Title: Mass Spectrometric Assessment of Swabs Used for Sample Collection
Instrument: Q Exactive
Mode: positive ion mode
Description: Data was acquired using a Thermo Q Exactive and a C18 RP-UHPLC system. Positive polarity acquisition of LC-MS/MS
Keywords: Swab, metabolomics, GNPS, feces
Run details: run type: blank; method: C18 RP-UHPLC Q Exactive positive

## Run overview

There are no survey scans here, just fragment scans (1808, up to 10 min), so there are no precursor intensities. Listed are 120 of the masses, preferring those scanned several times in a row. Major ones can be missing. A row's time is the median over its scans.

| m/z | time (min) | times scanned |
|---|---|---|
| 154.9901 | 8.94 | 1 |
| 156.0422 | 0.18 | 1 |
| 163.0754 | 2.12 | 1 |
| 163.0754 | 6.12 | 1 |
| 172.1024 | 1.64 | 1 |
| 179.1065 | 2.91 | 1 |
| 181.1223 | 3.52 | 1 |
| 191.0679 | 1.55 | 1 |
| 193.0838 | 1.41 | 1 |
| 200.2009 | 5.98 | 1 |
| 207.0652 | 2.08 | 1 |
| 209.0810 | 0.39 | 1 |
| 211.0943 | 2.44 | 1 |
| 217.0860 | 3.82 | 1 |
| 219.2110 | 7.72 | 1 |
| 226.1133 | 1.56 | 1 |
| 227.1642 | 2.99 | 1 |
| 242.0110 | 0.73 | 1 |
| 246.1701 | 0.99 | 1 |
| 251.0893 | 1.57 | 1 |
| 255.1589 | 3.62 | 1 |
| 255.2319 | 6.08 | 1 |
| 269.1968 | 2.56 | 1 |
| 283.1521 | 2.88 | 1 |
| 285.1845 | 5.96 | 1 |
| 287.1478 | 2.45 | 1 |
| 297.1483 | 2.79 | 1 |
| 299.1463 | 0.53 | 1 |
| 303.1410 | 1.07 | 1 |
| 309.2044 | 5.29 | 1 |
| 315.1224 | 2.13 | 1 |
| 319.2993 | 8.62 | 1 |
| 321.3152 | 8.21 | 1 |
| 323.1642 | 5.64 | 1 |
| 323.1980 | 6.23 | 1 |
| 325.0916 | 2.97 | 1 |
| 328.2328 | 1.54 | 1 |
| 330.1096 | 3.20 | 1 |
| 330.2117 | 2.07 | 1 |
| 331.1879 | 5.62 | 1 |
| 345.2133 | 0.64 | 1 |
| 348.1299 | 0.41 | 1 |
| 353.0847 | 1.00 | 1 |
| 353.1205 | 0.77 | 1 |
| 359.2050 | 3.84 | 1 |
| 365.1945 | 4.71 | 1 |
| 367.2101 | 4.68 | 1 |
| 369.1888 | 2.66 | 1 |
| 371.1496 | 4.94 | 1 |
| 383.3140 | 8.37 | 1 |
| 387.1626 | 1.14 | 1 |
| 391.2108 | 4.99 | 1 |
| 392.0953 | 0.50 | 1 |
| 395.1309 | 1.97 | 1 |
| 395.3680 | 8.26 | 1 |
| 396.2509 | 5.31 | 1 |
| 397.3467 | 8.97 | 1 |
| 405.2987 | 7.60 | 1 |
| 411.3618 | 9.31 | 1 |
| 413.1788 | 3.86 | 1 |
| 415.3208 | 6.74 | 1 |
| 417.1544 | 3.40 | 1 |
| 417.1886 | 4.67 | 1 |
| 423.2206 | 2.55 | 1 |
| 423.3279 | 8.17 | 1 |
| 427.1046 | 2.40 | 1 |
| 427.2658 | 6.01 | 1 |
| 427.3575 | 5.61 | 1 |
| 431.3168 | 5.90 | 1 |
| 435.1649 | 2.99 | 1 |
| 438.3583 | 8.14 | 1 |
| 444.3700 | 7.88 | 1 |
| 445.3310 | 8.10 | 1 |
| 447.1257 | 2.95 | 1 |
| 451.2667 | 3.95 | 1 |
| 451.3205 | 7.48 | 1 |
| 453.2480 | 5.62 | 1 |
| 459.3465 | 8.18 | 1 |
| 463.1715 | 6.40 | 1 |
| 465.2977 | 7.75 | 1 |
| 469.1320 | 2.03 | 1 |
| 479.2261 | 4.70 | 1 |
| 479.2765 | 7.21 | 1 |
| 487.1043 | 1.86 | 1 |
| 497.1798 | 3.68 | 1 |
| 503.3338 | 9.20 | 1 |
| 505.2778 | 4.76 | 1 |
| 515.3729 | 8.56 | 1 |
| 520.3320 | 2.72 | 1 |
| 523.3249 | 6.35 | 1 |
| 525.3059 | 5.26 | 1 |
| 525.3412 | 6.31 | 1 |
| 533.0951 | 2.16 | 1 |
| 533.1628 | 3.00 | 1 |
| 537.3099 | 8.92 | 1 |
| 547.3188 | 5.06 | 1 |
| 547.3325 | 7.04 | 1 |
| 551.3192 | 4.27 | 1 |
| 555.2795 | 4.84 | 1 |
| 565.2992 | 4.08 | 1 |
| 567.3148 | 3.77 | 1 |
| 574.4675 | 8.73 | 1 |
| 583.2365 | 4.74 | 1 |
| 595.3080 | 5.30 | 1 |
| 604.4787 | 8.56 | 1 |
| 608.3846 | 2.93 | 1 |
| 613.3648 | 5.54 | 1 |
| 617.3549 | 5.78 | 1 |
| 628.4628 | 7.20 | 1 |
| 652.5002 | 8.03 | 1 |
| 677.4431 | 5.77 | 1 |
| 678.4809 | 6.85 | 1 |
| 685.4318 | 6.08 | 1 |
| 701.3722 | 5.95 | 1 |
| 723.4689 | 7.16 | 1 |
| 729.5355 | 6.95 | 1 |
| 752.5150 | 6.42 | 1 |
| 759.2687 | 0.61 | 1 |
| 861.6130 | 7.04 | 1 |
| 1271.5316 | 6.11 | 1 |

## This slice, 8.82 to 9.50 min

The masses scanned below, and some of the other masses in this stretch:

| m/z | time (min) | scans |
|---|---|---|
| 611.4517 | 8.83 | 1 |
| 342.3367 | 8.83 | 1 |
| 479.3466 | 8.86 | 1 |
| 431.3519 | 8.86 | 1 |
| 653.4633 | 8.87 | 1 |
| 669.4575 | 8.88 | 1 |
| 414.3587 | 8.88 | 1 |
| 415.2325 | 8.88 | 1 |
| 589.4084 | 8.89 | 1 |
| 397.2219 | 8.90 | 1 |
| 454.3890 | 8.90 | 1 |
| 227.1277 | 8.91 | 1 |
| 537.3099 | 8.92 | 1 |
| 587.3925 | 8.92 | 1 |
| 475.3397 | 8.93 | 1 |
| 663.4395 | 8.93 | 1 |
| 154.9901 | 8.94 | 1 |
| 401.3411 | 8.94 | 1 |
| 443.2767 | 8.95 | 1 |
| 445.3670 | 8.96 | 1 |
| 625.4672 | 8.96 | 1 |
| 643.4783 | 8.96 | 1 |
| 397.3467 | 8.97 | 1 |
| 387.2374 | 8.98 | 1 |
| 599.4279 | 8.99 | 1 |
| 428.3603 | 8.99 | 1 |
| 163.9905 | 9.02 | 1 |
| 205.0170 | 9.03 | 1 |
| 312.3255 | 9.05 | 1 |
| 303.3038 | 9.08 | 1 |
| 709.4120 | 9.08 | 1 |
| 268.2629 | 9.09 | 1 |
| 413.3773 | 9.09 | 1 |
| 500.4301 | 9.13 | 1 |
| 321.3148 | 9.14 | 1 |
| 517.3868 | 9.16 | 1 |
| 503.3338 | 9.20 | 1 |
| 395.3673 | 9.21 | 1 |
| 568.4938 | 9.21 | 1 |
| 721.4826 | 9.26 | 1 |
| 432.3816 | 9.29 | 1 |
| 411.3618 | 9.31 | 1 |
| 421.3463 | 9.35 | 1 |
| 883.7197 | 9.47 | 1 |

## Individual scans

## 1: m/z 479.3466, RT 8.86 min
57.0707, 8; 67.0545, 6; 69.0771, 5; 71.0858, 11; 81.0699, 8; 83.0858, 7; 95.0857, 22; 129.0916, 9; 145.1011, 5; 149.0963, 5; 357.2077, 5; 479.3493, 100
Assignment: By mass alone: 149.0963 C10H13O+, 145.1011 C11H13+, 129.0916 C7H13O2+, 95.0857 C7H11+, 83.0858 C6H11+, 81.0699 C6H9+, 71.0858 C5H11+, 67.0545 C5H7+. Ranked ion formulas (unconfirmed): C27H47N2O5+, score 0.41. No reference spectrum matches.

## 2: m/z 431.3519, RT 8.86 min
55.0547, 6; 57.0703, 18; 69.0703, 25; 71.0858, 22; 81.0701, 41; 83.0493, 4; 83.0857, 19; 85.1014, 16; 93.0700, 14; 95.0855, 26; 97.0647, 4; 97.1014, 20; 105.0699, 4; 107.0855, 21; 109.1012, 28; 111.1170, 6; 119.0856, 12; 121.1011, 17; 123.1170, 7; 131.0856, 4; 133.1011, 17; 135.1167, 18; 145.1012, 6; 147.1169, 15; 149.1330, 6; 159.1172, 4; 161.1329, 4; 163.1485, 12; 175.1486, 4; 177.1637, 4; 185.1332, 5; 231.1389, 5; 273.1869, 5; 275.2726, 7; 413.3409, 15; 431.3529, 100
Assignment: The ion is C28H47O3+. Class: Steroids and steroid derivatives.
Peak assignments:
  431.3529 C28H47O3+ (precursor)
  413.3409 C28H45O2+ (loss of H2O)
  275.2726 C20H35+
  231.1389 C15H19O2+
  185.1332 C14H17+
  177.1637 C13H21+
  175.1486 C13H19+
  163.1485 C12H19+
  161.1329 C12H17+
  159.1172 C12H15+
  149.1330 C11H17+
  147.1169 C11H15+
  145.1012 C11H13+
  135.1167 C10H15+
  133.1011 C10H13+
  131.0856 C10H11+
  123.1170 C9H15+
  119.0856 C9H11+
  111.1170 C8H15+
  109.1012 C8H13+
  107.0855 C8H11+
  105.0699 C8H9+
  97.1014 C7H13+
  97.0647 C6H9O+
  95.0855 C7H11+
  93.0700 C7H9+
  85.1014 C6H13+
  83.0857 C6H11+
  83.0493 C5H7O+
  81.0701 C6H9+
  71.0858 C5H11+
  69.0703 C5H9+
  57.0703 C4H9+
  55.0547 C4H7+

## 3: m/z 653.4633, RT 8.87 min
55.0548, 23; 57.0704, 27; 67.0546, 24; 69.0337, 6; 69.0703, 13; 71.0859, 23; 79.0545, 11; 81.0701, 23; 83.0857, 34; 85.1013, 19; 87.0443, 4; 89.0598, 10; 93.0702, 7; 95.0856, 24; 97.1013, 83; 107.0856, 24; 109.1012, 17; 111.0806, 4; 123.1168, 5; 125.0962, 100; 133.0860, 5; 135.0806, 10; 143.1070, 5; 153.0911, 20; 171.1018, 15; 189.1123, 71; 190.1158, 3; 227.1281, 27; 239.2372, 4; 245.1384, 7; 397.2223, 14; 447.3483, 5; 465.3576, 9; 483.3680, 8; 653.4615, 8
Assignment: Tentative composition C37H65O9+.
Peak assignments:
  653.4615 C37H65O9+ (precursor)
  483.3680 C28H51O6+
  465.3576 C28H49O5+
  447.3483 C28H47O4+
  397.2223 C21H33O7+
  245.1384 C12H21O5+
  239.2372 C16H31O+
  227.1281 C12H19O4+
  189.1123 C9H17O4+
  171.1018 C9H15O3+
  153.0911 C9H13O2+
  143.1070 C8H15O2+
  135.0806 C9H11O+
  123.1168 C9H15+
  109.1012 C8H13+
  107.0856 C8H11+
  97.1013 C7H13+
  95.0856 C7H11+
  93.0702 C7H9+
  85.1013 C6H13+
  83.0857 C6H11+
  81.0701 C6H9+
  79.0545 C6H7+
  71.0859 C5H11+
  69.0703 C5H9+
  69.0337 C4H5O+
  67.0546 C5H7+
  57.0704 C4H9+
  55.0548 C4H7+

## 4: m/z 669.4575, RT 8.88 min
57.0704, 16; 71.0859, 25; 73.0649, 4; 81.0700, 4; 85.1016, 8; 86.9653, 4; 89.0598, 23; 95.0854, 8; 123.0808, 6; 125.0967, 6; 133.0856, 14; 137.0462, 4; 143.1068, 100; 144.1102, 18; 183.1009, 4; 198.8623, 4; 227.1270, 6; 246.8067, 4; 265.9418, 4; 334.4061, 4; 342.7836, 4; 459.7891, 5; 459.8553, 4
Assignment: Ranked ion formulas (unconfirmed): C37H65O10+, score 0.61. If right, neutral C37H64O10, [M+H]+. If C37H65O10+: peaks explained: 227.1270 C12H19O4+, 183.1009 C10H15O3+, 143.1068 C8H15O2+, 123.0808 C8H11O+, 95.0854 C7H11+, 85.1016 C6H13+, 81.0700 C6H9+, 71.0859 C5H11+, 57.0704 C4H9+. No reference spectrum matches.

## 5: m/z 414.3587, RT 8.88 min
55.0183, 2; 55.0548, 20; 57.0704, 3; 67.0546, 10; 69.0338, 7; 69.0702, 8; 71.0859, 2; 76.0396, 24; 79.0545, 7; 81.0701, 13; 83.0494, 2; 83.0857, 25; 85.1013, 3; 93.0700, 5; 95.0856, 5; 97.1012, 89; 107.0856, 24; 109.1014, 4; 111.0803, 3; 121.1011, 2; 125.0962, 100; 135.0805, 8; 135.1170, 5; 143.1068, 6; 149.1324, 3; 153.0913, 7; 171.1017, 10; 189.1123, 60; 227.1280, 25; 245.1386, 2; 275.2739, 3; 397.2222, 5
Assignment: Ranked ion formulas (unconfirmed): C24H48NO4+, score 0.68. If C24H48NO4+: assigned ions: 227.1280 C12H19O4+, 189.1123 C9H17O4+, 171.1017 C9H15O3+, 153.0913 C9H13O2+, 143.1068 C8H15O2+, 135.1170 C10H15+, 135.0805 C9H11O+, 107.0856 C8H11+, 97.1012 C7H13+, 95.0856 C7H11+, 93.0700 C7H9+, 83.0857 C6H11+, 81.0701 C6H9+, 79.0545 C6H7+, 76.0396 C2H6NO2+, 69.0702 C5H9+, 69.0338 C4H5O+, 67.0546 C5H7+, 55.0548 C4H7+. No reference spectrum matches.

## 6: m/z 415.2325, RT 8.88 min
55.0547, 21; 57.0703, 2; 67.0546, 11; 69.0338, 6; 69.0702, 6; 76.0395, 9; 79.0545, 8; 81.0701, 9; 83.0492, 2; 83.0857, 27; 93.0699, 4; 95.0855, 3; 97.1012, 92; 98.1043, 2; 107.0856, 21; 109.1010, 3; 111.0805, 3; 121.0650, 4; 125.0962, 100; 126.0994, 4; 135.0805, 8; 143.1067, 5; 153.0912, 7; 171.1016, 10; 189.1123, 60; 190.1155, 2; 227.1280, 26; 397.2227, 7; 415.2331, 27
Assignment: The ion is C21H35O8+.
Peak assignments:
  415.2331 C21H35O8+ (precursor)
  397.2227 C21H33O7+ (loss of H2O)
  227.1280 C12H19O4+
  189.1123 C9H17O4+
  171.1016 C9H15O3+
  153.0912 C9H13O2+
  143.1067 C8H15O2+
  135.0805 C9H11O+
  107.0856 C8H11+
  97.1012 C7H13+
  93.0699 C7H9+
  83.0857 C6H11+
  81.0701 C6H9+
  79.0545 C6H7+
  69.0702 C5H9+
  69.0338 C4H5O+
  67.0546 C5H7+
  55.0547 C4H7+

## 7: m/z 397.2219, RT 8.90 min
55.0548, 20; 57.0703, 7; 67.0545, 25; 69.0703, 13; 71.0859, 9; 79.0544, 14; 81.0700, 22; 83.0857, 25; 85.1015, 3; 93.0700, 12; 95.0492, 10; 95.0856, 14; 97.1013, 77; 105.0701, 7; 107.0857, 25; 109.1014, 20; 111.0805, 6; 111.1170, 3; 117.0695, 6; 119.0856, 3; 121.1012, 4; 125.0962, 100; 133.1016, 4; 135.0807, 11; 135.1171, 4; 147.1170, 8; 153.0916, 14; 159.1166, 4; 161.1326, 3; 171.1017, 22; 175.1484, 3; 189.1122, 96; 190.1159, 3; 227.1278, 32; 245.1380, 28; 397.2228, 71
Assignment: The ion is C21H33O7+. Another ion of the same compound would help confirm this.
Peak assignments:
  397.2228 C21H33O7+ (precursor)
  245.1380 C12H21O5+
  227.1278 C12H19O4+
  189.1122 C9H17O4+
  171.1017 C9H15O3+
  153.0916 C9H13O2+
  147.1170 C11H15+
  135.0807 C9H11O+
  117.0695 C9H9+
  111.0805 C7H11O+
  109.1014 C8H13+
  107.0857 C8H11+
  105.0701 C8H9+
  97.1013 C7H13+
  95.0856 C7H11+
  95.0492 C6H7O+
  93.0700 C7H9+
  83.0857 C6H11+
  81.0700 C6H9+
  79.0544 C6H7+
  71.0859 C5H11+
  69.0703 C5H9+
  67.0545 C5H7+
  57.0703 C4H9+
  55.0548 C4H7+

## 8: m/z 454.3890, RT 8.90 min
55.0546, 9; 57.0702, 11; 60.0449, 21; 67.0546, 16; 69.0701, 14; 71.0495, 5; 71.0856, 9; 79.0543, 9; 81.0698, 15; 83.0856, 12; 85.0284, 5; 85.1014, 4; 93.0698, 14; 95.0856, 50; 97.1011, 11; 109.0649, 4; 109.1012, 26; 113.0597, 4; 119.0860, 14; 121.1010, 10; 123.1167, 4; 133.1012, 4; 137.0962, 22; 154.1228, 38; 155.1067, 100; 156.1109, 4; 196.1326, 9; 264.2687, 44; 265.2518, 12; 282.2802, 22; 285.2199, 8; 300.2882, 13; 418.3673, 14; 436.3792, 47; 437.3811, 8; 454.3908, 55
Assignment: Tentative composition C27H52NO4+.
Peak assignments:
  454.3908 C27H52NO4+ (precursor)
  436.3792 C27H50NO3+ (loss of H2O)
  418.3673 C27H48NO2+ (loss of 2 H2O)
  282.2802 C18H36NO+
  265.2518 C18H33O+
  264.2687 C18H34N+
  196.1326 C11H18NO2+
  155.1067 C9H15O2+
  154.1228 C9H16NO+
  137.0962 C9H13O+
  133.1012 C10H13+
  119.0860 C9H11+
  109.1012 C8H13+
  97.1011 C7H13+
  95.0856 C7H11+
  93.0698 C7H9+
  85.1014 C6H13+
  85.0284 C4H5O2+
  83.0856 C6H11+
  81.0698 C6H9+
  79.0543 C6H7+
  71.0856 C5H11+
  71.0495 C4H7O+
  69.0701 C5H9+
  67.0546 C5H7+
  60.0449 C2H6NO+
  57.0702 C4H9+
  55.0546 C4H7+

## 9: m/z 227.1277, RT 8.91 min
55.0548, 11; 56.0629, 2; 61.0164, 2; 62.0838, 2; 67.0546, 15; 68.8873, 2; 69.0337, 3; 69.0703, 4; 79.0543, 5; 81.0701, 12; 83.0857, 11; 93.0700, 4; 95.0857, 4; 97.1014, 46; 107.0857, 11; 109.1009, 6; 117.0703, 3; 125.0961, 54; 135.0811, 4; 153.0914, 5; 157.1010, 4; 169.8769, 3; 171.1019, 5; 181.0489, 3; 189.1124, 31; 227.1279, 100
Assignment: The ion is C12H19O4+.
Peak assignments:
  227.1279 C12H19O4+ (precursor)
  189.1124 C9H17O4+ (loss of C3H2)
  171.1019 C9H15O3+ (loss of C3H4O)
  153.0914 C9H13O2+ (loss of C3H6O2)
  135.0811 C9H11O+ (loss of C3H8O3)
  117.0703 C9H9+
  109.1009 C8H13+
  107.0857 C8H11+
  97.1014 C7H13+
  95.0857 C7H11+
  93.0700 C7H9+
  83.0857 C6H11+
  81.0701 C6H9+
  79.0543 C6H7+
  69.0703 C5H9+
  69.0337 C4H5O+
  67.0546 C5H7+
  55.0548 C4H7+

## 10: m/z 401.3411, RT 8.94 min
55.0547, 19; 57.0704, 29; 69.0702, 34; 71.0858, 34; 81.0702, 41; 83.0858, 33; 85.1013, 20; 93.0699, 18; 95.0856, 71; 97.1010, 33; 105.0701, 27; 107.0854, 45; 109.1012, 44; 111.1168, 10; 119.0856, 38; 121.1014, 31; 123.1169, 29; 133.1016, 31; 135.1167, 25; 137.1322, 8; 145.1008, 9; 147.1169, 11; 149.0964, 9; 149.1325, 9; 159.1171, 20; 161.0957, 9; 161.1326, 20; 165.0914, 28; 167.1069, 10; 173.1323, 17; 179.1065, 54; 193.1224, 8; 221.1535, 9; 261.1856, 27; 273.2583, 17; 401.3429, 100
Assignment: Ion C27H45O2+, likely [M+H]+ of C27H44O2; structure open. Class: Steroids and steroid derivatives.
Peak assignments:
  401.3429 C27H45O2+ (precursor)
  273.2583 C20H33+
  261.1856 C17H25O2+
  221.1535 C14H21O2+
  193.1224 C12H17O2+
  179.1065 C11H15O2+
  173.1323 C13H17+
  167.1069 C10H15O2+
  165.0914 C10H13O2+
  161.1326 C12H17+
  161.0957 C11H13O+
  159.1171 C12H15+
  149.1325 C11H17+
  149.0964 C10H13O+
  147.1169 C11H15+
  145.1008 C11H13+
  137.1322 C10H17+
  135.1167 C10H15+
  133.1016 C10H13+
  123.1169 C9H15+
  119.0856 C9H11+
  111.1168 C8H15+
  109.1012 C8H13+
  107.0854 C8H11+
  105.0701 C8H9+
  97.1010 C7H13+
  95.0856 C7H11+
  93.0699 C7H9+
  85.1013 C6H13+
  83.0858 C6H11+
  81.0702 C6H9+
  71.0858 C5H11+
  69.0702 C5H9+
  57.0704 C4H9+
  55.0547 C4H7+

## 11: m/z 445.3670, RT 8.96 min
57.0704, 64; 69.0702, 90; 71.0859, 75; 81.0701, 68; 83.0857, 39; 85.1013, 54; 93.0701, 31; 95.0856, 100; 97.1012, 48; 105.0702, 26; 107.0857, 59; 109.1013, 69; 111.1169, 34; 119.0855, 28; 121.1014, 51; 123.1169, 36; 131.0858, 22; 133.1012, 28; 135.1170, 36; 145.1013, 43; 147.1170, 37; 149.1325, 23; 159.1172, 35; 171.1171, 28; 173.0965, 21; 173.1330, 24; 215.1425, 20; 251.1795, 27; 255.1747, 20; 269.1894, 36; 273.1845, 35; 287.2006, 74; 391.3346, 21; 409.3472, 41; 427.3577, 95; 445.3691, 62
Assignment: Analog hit: cholestan-6-oxo-3,5-diol (LMST01010126) | CC(C)CCCC(C)C1CCC2C3CC(=O)C4(O)CC(O)CCC4(C)C3CCC12C | [M+H-H2O]+ | delta +44.0262 | +C2H4O. That gives C29H49O3+. Treat the relationship as a lead only.
Peak assignments:
  445.3691 C29H49O3+ (precursor)
  427.3577 C29H47O2+ (loss of H2O)
  409.3472 C29H45O+ (loss of 2 H2O)
  215.1425 C15H19O+
  173.1330 C13H17+
  171.1171 C13H15+
  159.1172 C12H15+
  149.1325 C11H17+
  147.1170 C11H15+
  145.1013 C11H13+
  135.1170 C10H15+
  133.1012 C10H13+
  131.0858 C10H11+
  123.1169 C9H15+
  119.0855 C9H11+
  111.1169 C8H15+
  109.1013 C8H13+
  107.0857 C8H11+
  105.0702 C8H9+
  97.1012 C7H13+
  95.0856 C7H11+
  93.0701 C7H9+
  83.0857 C6H11+
  81.0701 C6H9+
  71.0859 C5H11+
  69.0702 C5H9+
  57.0704 C4H9+

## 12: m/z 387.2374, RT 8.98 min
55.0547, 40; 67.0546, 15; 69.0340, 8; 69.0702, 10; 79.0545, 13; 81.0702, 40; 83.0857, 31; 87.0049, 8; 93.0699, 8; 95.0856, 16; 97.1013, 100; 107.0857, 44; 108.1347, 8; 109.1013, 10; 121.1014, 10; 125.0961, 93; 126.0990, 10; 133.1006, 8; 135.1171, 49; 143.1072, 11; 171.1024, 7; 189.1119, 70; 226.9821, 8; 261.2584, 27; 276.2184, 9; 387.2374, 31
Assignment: The ion is C20H35O7+.
Peak assignments:
  387.2374 C20H35O7+ (precursor)
  189.1119 C9H17O4+
  171.1024 C9H15O3+
  143.1072 C8H15O2+
  135.1171 C10H15+
  133.1006 C10H13+
  109.1013 C8H13+
  107.0857 C8H11+
  97.1013 C7H13+
  95.0856 C7H11+
  93.0699 C7H9+
  83.0857 C6H11+
  81.0702 C6H9+
  79.0545 C6H7+
  69.0702 C5H9+
  69.0340 C4H5O+
  67.0546 C5H7+
  55.0547 C4H7+

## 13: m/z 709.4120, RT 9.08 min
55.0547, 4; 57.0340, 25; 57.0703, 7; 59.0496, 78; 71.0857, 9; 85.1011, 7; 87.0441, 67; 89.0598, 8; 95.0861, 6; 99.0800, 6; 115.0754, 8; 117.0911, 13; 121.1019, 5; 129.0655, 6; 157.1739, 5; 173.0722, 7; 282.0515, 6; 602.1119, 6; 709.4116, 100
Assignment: By mass alone: 129.0655 C5H9N2O2+, 117.0911 C6H13O2+, 115.0754 C6H11O2+, 95.0861 C7H11+, 89.0598 C4H9O2+, 87.0441 C4H7O2+, 85.1011 C6H13+, 71.0857 C5H11+, 59.0496 C3H7O+, 57.0703 C4H9+, 57.0340 C3H5O+, 55.0547 C4H7+. Ranked ion formulas (unconfirmed): C33H61N2O14+, score 0.30. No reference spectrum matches.

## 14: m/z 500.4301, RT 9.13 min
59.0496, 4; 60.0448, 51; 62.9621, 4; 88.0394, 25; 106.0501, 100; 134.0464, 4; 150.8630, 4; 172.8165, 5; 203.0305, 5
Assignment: Tentative composition C29H58NO5+.
Peak assignments:
  106.0501 C3H8NO3+
  88.0394 C3H6NO2+
  60.0448 C2H6NO+

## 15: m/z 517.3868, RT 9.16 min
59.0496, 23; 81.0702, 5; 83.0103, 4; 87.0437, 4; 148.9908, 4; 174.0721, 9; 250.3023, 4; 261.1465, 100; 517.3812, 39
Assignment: Tentative composition C30H54NaO5+.
Peak assignments:
  517.3812 C30H54NaO5+ (precursor)
  261.1465 C14H22NaO3+
  87.0437 C4H7O2+
  81.0702 C6H9+
  59.0496 C3H7O+

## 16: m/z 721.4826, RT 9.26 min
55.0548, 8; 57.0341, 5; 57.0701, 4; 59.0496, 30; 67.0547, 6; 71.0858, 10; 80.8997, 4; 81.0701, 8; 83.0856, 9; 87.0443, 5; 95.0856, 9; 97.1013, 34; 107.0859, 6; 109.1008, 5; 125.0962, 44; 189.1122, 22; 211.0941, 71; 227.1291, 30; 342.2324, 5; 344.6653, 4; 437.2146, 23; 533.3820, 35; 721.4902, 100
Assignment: Tentative composition C39H70NaO10+.
Peak assignments:
  721.4902 C39H70NaO10+ (precursor)
  533.3820 C30H54NaO6+
  437.2146 C21H34NaO8+
  211.0941 C9H16NaO4+
  189.1122 C9H17O4+
  109.1008 C8H13+
  107.0859 C8H11+
  97.1013 C7H13+
  95.0856 C7H11+
  87.0443 C4H7O2+
  83.0856 C6H11+
  81.0701 C6H9+
  71.0858 C5H11+
  67.0547 C5H7+
  59.0496 C3H7O+
  57.0701 C4H9+
  57.0341 C3H5O+
  55.0548 C4H7+

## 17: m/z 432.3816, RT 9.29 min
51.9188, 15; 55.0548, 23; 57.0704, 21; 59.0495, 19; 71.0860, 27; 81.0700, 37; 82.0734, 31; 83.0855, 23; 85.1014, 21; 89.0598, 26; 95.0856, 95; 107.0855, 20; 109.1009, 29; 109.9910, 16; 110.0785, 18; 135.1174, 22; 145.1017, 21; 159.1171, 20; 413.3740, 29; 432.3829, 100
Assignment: By mass alone: 159.1171 C12H15+, 145.1017 C11H13+, 135.1174 C10H15+, 109.1009 C8H13+, 107.0855 C8H11+, 95.0856 C7H11+, 89.0598 C4H9O2+, 85.1014 C6H13+, 83.0855 C6H11+, 81.0700 C6H9+, 71.0860 C5H11+, 59.0495 C3H7O+, 57.0704 C4H9+, 55.0548 C4H7+. No formula scored well. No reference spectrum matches.

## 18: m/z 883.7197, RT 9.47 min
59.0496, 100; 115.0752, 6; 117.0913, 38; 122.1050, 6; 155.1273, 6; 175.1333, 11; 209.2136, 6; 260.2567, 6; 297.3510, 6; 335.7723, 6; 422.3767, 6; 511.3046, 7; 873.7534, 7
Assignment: By mass alone: 117.0913 C6H13O2+, 115.0752 C6H11O2+, 59.0496 C3H7O+. No formula scored well. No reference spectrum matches.

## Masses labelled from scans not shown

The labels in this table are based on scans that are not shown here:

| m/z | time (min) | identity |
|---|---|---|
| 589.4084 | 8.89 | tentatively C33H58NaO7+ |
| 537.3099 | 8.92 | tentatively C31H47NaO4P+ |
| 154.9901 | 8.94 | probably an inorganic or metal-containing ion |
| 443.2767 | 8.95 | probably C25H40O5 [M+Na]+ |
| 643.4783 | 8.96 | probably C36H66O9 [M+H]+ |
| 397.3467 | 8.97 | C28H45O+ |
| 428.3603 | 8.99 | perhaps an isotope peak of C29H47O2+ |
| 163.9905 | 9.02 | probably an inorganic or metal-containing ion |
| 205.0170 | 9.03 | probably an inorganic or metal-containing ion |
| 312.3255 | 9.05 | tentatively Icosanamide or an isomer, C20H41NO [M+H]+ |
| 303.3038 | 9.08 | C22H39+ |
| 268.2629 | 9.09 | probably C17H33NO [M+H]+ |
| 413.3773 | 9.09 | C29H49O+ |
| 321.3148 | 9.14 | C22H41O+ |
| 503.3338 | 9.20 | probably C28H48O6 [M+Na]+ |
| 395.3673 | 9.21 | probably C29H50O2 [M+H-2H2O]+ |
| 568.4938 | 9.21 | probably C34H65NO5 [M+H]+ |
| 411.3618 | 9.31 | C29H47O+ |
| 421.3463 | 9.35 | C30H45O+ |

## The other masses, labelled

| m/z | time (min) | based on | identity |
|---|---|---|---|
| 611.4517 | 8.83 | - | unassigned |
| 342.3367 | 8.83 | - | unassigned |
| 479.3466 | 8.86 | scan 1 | unassigned |
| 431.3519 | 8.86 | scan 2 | C28H47O3+ |
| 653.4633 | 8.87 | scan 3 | tentatively C37H65O9+ |
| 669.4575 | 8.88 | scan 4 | unassigned |
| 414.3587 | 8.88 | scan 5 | unassigned |
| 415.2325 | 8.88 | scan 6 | C21H35O8+ |
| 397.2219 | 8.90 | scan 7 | probably C21H33O7+ |
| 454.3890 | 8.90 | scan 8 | tentatively C27H52NO4+ |
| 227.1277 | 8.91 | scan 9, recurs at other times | C12H19O4+ (perhaps background, or a peak's tail) |
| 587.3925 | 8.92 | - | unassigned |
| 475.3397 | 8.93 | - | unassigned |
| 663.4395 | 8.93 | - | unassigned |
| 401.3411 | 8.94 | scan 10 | probably C27H44O2 [M+H]+ |
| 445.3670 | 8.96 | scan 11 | C29H49O3+ |
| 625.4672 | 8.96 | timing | probably [M+H-H2O]+ of the molecule that gives 643.4783 (C36H66O9) |
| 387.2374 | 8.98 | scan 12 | C20H35O7+ |
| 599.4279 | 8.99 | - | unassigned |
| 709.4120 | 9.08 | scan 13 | unassigned |
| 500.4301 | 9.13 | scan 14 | tentatively C29H58NO5+ |
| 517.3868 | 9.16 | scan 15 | tentatively C30H54NaO5+ |
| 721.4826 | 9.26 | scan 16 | tentatively C39H70NaO10+ |
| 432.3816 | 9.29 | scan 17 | unassigned |
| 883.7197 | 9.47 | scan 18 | unassigned |

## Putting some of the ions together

- At 8.96 min, 2 masses probably come from one molecule, C36H66O9: 643.4783 [M+H]+ and 625.4672 [M+H-H2O]+.